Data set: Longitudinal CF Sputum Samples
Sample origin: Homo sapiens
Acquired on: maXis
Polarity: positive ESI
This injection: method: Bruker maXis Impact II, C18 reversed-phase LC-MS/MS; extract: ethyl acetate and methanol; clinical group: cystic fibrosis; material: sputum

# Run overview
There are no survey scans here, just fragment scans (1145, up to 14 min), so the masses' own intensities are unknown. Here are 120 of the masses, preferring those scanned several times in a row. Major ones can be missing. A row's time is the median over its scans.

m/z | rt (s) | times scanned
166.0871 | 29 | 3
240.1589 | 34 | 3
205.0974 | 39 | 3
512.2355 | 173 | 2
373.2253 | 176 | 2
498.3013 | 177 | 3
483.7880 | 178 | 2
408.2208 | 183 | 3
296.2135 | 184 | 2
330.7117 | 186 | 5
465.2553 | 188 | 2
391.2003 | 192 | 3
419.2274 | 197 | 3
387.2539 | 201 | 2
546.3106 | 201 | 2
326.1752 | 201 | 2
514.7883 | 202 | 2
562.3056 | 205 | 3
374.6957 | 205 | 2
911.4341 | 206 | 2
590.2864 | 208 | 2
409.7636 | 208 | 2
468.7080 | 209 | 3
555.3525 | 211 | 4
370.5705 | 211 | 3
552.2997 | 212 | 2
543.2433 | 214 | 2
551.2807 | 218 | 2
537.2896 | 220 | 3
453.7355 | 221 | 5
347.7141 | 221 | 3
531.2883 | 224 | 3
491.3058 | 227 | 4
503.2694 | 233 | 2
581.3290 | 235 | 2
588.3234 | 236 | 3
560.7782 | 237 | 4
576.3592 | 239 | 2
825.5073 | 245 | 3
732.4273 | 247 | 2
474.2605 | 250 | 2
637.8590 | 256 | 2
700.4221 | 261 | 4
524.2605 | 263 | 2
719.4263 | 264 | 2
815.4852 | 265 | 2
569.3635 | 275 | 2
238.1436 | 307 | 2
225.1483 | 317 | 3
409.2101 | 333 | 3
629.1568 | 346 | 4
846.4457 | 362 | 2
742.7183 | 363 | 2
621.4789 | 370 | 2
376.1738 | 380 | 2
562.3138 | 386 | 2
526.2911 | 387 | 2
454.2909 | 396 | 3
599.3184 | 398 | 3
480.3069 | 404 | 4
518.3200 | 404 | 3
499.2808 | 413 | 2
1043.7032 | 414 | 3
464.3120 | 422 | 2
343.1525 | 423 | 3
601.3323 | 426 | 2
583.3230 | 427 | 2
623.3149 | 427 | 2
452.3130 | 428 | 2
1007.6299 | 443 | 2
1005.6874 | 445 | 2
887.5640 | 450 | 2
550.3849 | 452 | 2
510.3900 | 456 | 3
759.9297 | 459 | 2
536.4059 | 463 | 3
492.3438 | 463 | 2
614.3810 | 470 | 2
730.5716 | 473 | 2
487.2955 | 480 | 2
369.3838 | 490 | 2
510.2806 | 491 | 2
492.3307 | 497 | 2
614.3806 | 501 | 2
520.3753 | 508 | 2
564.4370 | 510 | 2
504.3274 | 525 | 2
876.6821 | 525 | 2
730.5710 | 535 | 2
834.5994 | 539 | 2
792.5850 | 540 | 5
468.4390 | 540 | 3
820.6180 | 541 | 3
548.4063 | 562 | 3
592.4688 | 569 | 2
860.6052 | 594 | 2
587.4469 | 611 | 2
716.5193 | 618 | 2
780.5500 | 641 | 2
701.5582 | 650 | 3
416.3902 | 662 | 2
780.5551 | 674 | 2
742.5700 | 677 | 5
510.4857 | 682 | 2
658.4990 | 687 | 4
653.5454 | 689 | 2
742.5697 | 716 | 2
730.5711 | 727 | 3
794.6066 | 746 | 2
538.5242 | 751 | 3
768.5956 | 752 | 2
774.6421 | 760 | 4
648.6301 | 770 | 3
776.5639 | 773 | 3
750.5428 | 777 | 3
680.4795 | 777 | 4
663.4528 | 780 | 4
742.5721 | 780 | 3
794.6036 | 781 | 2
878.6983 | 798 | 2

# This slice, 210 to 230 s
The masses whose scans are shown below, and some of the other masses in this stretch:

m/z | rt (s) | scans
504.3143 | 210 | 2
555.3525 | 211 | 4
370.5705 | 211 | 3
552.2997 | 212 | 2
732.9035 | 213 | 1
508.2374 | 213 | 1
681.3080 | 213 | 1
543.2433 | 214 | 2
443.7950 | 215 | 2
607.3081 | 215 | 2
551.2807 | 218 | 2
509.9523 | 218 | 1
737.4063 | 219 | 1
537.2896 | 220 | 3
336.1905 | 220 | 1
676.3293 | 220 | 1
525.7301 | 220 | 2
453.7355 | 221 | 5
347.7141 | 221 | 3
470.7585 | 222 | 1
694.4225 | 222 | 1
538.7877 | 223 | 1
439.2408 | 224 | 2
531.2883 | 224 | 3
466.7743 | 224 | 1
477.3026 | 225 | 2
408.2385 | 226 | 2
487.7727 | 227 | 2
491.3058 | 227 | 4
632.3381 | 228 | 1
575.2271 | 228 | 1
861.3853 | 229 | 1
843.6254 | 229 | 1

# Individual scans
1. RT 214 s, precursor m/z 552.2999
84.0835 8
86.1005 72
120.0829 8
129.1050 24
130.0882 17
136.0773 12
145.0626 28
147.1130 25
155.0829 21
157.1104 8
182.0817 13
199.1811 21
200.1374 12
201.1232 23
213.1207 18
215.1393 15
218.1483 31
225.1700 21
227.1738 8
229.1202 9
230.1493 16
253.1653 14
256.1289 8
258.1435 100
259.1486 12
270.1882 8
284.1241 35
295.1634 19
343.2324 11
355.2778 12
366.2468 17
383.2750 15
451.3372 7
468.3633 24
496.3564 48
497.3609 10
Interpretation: Tentative composition C26H42N5O8+. Confidence 0.56.
Assigned peaks: m/z 343.2324 C16H31N4O4+ | m/z 295.1634 C15H23N2O4+ | m/z 284.1241 C12H18N3O5+ | m/z 258.1435 C11H20N3O4+ | m/z 256.1289 C11H18N3O4+ | m/z 230.1493 C10H20N3O3+ | m/z 227.1738 C12H23N2O2+ | m/z 225.1700 C11H21N4O+ | m/z 218.1483 C9H20N3O3+ | m/z 215.1393 C10H19N2O3+ | m/z 201.1232 C9H17N2O3+ | m/z 200.1374 C9H18N3O2+ | m/z 199.1811 C11H23N2O+ | m/z 182.0817 C9H12NO3+ | m/z 147.1130 C6H15N2O2+

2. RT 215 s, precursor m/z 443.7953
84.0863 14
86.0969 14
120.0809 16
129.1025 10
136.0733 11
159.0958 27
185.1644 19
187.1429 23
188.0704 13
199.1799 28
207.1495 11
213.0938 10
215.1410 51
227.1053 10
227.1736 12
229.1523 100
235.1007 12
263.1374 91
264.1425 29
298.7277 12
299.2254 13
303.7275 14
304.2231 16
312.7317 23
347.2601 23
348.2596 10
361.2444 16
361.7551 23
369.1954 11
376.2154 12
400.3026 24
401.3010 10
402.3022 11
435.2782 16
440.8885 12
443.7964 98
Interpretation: By mass alone: 120.0809 C8H10N+, 86.0969 C5H12N+.

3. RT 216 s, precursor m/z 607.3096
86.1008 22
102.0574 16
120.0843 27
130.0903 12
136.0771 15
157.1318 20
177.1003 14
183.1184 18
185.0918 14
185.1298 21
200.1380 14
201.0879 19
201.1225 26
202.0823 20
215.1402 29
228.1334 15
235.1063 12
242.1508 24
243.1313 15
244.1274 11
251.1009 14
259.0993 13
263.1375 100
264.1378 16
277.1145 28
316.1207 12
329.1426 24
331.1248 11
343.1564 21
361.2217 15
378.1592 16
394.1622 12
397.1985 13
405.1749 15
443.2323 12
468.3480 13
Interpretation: C28H43N6O9+; most likely C28H42N6O9 as [M+H]+. No structure assigned. This scan alone may not settle the call. Confidence 0.75.
Assigned peaks: m/z 394.1622 C18H24N3O7+ | m/z 378.1592 C13H24N5O8+ | m/z 343.1564 C9H23N6O8+ | m/z 277.1145 C9H17N4O6+ | m/z 264.1378 C18H18NO+ | m/z 263.1375 C14H19N2O3+ | m/z 251.1009 C12H15N2O4+ | m/z 244.1274 C10H18N3O4+ | m/z 235.1063 C12H15N2O3+ | m/z 228.1334 C10H18N3O3+ | m/z 215.1402 C10H19N2O3+ | m/z 202.0823 C7H12N3O4+ | m/z 201.1225 C9H17N2O3+ | m/z 200.1380 C9H18N3O2+ | m/z 185.0918 C8H13N2O3+

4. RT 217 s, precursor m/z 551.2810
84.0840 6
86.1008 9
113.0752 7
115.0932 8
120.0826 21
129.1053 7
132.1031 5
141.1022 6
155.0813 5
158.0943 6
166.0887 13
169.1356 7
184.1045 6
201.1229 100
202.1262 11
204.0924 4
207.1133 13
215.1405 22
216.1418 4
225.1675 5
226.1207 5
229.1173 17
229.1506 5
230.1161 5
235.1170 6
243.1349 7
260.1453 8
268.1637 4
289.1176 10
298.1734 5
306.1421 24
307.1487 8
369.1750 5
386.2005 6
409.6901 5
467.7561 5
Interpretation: Tentative composition C25H39N6O8+. Confidence 0.57.
Candidates for C25H38N6O8 [M+H]+, with the chance of each: CCC(C)C(NC(=O)C(N)CC(=O)O)C(=O)NC(Cc1ccccc1)C(=O)NC(CCCNC(N)=O)C(=O)O (in silico) 5% | CCC(C)C(N)C(=O)NC(CC(=O)O)C(=O)NC(CCCNC(N)=O)C(=O)NC(Cc1ccccc1)C(=O)O (in silico) 5% | CCC(C)C(NC(=O)C(N)CC(N)=O)C(=O)NC(C)C(=O)NC(CO)C(=O)NC(Cc1ccccc1)C(=O)O 4% | not listed 86%
Assigned peaks: m/z 386.2005 C16H28N5O6+ | m/z 369.1750 C16H25N4O6+ | m/z 268.1637 C13H22N3O3+ | m/z 230.1161 C14H16NO2+ | m/z 225.1675 C6H21N6O3+ | m/z 207.1133 C11H15N2O2+ | m/z 201.1229 C9H17N2O3+ | m/z 155.0813 C7H11N2O2+ | m/z 141.1022 C7H13N2O+

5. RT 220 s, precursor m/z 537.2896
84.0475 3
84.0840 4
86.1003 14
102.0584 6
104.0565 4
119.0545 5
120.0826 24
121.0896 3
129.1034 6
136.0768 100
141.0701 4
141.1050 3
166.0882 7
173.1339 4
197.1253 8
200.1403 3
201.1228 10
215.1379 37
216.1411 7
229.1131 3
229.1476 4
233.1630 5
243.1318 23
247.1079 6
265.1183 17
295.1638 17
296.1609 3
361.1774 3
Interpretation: Ion formula C26H41N4O8+; adduct and structure open. This scan alone may not settle the call.

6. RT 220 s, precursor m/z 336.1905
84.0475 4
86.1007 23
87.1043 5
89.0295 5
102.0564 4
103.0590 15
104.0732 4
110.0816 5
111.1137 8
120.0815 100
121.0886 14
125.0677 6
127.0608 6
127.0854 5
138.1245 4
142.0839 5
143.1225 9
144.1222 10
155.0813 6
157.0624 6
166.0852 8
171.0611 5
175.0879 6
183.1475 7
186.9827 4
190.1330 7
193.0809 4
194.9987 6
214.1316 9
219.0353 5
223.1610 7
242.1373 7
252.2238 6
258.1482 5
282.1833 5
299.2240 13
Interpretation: C17H26N3O4+; most likely C17H25N3O4 as [M+H]+. No structure assigned. Confidence 0.88.
Candidates for C17H25N3O4 [M+H]+, with the chance of each: Gly-Leu-Phe, CC(C)CC(NC(=O)CN)C(=O)NC(Cc1ccccc1)C(=O)O 31% | Leu-Gly-Phe, CC(C)CC(N)C(=O)NCC(=O)NC(Cc1ccccc1)C(=O)O 7% | Phe-Gly-Leu, CC(C)CC(NC(=O)CNC(=O)C(N)Cc1ccccc1)C(=O)O 6% | Leu-Phe-Gly, CC(C)CC(N)C(=O)NC(Cc1ccccc1)C(=O)NCC(=O)O 4% | not listed 52%
Assigned peaks: m/z 258.1482 C16H20NO2+ loss of CH6N2O2 | m/z 242.1373 C12H20NO4+ loss of C5H6N2 | m/z 214.1316 C13H16N3+ | m/z 190.1330 C11H16N3+ | m/z 183.1475 C10H19N2O+ | m/z 166.0852 C9H12NO2+ | m/z 155.0813 C7H11N2O2+ | m/z 127.0854 C6H11N2O+ | m/z 120.0815 C8H10N+

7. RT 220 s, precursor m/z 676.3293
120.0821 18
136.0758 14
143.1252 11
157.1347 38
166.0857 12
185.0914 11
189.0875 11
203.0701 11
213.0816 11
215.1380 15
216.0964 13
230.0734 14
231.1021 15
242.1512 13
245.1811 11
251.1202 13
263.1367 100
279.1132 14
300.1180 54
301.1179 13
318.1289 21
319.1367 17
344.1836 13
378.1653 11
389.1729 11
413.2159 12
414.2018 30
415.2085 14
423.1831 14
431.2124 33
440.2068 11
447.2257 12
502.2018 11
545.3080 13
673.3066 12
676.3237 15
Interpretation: C31H46N7O10+; most likely C31H45N7O10 as [M+H]+. No structure assigned. This scan alone may not settle the call. Confidence 0.90.
Assigned peaks: m/z 676.3237 C31H46N7O10+ (precursor) | m/z 431.2124 C18H31N4O8+ | m/z 414.2018 C22H28N3O5+ | m/z 389.1729 C25H25O4+ | m/z 279.1132 C17H15N2O2+ | m/z 231.1021 C14H15O3+ | m/z 216.0964 C8H14N3O4+ | m/z 215.1380 C10H19N2O3+ | m/z 213.0816 C4H13N4O6+ | m/z 203.0701 C12H11O3+ | m/z 185.0914 C8H13N2O3+ | m/z 166.0857 C9H12NO2+ | m/z 136.0758 C8H10NO+

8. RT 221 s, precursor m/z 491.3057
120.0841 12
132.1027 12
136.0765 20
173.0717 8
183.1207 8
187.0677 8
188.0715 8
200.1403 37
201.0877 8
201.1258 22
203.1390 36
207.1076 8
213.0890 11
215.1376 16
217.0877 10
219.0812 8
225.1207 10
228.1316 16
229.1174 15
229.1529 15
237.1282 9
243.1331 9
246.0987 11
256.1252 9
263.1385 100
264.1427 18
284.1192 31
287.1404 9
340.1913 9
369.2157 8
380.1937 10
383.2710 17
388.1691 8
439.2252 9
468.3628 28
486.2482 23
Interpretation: By mass alone: 136.0765 C8H10NO+, 132.1027 C6H14NO2+.

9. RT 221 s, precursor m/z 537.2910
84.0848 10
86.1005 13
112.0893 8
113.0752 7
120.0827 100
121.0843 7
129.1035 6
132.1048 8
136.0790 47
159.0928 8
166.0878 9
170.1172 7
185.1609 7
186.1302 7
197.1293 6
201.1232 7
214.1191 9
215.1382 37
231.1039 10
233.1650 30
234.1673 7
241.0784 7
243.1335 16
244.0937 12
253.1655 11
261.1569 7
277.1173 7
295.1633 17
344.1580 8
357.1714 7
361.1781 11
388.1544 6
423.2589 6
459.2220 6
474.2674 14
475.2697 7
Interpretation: Ion formula C26H41N4O8+; adduct and structure open. This scan alone may not settle the call. Some main peaks are unassigned, so the spectrum may be mixed.

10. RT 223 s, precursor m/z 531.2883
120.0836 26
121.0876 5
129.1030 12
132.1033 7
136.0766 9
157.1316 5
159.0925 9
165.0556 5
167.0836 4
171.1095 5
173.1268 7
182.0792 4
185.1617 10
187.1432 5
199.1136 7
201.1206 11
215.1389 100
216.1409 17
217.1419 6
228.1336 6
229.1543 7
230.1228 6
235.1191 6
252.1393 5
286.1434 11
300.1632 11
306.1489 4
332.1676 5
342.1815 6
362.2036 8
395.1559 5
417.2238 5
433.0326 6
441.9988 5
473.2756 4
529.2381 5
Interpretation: By mass alone: 136.0766 C8H10NO+, 129.1030 C6H13N2O+.

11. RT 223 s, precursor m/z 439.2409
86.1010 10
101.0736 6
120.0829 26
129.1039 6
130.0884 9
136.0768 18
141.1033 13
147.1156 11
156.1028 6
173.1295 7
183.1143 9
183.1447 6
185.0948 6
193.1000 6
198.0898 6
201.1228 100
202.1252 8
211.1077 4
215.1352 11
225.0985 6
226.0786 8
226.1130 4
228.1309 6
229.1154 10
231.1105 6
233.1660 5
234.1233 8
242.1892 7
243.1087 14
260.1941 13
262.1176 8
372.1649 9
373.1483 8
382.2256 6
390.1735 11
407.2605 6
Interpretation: Tentative composition C22H35N2O7+. This scan alone may not settle the call. Confidence 0.73.
Assigned peaks: m/z 242.1892 C17H24N+ | m/z 233.1660 C14H21N2O+ | m/z 231.1105 C13H15N2O2+ | m/z 211.1077 C10H15N2O3+ | m/z 201.1228 C9H17N2O3+ | m/z 198.0898 C13H12NO+ | m/z 193.1000 C15H13+ | m/z 185.0948 C13H13O+ | m/z 156.1028 C8H14NO2+ | m/z 147.1156 C11H15+

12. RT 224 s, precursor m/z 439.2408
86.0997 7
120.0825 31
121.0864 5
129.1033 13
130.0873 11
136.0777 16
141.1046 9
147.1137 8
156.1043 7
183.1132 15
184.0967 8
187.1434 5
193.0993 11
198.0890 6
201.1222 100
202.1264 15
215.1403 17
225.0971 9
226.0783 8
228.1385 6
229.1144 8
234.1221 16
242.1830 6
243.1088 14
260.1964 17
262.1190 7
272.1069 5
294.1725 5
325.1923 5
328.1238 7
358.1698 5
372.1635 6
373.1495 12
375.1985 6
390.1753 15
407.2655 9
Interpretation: Tentative composition C22H35N2O7+. This scan alone may not settle the call. Confidence 0.74.
Assigned peaks: m/z 325.1923 C20H25N2O2+ | m/z 228.1385 C15H18NO+ | m/z 225.0971 C8H17O7+ | m/z 201.1222 C9H17N2O3+ | m/z 193.0993 C15H13+ | m/z 187.1434 C9H19N2O2+ | m/z 184.0967 C9H14NO3+ | m/z 183.1132 C9H15N2O2+ | m/z 147.1137 C6H15N2O2+

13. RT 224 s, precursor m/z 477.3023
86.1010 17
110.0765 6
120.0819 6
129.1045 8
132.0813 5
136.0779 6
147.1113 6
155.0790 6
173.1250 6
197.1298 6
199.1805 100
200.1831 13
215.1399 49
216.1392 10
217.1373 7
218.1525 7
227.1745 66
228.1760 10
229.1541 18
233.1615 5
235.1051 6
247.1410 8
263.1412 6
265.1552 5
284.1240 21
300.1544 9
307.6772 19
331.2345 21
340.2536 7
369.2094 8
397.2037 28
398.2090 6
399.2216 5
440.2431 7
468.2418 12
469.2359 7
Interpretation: By mass alone: 147.1113 C6H15N2O2+, 132.0813 C9H10N+.

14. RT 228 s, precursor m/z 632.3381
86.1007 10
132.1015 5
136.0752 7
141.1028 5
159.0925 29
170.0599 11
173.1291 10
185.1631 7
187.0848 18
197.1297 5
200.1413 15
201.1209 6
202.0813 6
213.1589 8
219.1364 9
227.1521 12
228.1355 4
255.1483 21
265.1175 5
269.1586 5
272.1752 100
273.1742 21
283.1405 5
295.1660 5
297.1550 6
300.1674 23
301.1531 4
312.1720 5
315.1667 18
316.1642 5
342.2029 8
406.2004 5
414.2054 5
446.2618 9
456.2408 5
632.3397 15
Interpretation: Tentative composition C30H46N7O8+. This scan alone may not settle the call. Confidence 0.67.
Assigned peaks: m/z 632.3397 C30H46N7O8+ (precursor) | m/z 316.1642 C17H22N3O3+ | m/z 315.1667 C13H23N4O5+ | m/z 283.1405 C12H19N4O4+ | m/z 272.1752 C16H22N3O+ | m/z 255.1483 C16H19N2O+ | m/z 227.1521 C15H19N2+ | m/z 213.1589 C11H21N2O2+ | m/z 202.0813 C7H12N3O4+ | m/z 200.1413 C14H18N+ | m/z 173.1291 C8H17N2O2+ | m/z 170.0599 C11H8NO+ | m/z 159.0925 C10H11N2+ | m/z 141.1028 C7H13N2O+ | m/z 136.0752 C8H10NO+ | m/z 132.1015 C6H14NO2+

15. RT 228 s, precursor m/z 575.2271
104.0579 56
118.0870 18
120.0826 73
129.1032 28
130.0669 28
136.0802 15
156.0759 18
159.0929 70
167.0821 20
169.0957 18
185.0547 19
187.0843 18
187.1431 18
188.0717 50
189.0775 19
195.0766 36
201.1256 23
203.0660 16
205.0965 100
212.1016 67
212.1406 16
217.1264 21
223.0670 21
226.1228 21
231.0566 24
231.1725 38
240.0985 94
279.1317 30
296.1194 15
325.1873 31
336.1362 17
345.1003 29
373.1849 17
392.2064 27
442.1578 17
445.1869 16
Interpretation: C26H35N6O7S+; most likely C26H34N6O7S as [M+H]+. No structure assigned. Confidence 0.91. Likely class: Polypeptides. This scan alone may not settle the call.
Candidates for C26H34N6O7S [M+H]+, with the chance of each: CSCCC(NC(=O)C(CCC(N)=O)NC(=O)C1CCC(=O)N1)C(=O)NC(Cc1c[nH]c2ccccc12)C(=O)O (in silico) 20% | not listed 80%
Assigned peaks: m/z 442.1578 C22H24N3O7+ | m/z 223.0670 C5H11N4O6+ | m/z 217.1264 C11H21O2S+ | m/z 212.1016 C9H14N3O3+ | m/z 205.0965 C11H13N2O2+ | m/z 195.0766 C9H11N2O3+ | m/z 187.1431 C9H19N2O2+ | m/z 185.0547 C7H9N2O4+ | m/z 169.0957 C8H13N2O2+ | m/z 167.0821 C8H11N2O2+ | m/z 156.0759 C6H10N3O2+ | m/z 130.0669 C6H12NS+ | m/z 129.1032 C6H13N2O+ | m/z 120.0826 C5H14NS+ | m/z 118.0870 C5H12NO2+

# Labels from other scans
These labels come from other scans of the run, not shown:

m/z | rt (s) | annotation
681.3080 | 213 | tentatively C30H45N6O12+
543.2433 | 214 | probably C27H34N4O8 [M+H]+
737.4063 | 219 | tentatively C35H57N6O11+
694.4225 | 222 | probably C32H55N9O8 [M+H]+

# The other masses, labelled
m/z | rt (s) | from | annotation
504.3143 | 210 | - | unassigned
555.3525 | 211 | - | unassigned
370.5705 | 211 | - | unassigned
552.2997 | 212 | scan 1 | tentatively C26H42N5O8+
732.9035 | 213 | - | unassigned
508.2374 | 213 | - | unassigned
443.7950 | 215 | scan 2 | unassigned
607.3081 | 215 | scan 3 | probably C28H42N6O9 [M+H]+
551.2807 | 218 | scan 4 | tentatively C25H39N6O8+
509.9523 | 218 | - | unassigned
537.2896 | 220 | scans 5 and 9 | probably C26H41N4O8+
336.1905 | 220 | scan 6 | probably C17H25N3O4 [M+H]+
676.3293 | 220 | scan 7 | probably C31H45N7O10 [M+H]+
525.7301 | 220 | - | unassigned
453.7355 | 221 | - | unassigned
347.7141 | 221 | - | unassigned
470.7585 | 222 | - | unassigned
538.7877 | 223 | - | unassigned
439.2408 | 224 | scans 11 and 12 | tentatively C22H35N2O7+
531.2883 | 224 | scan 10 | unassigned
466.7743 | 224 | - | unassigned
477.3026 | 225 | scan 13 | unassigned
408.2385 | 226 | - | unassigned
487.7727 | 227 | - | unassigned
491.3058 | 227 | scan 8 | unassigned
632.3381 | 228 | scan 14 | tentatively C30H46N7O8+
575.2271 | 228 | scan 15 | probably C26H34N6O7S [M+H]+
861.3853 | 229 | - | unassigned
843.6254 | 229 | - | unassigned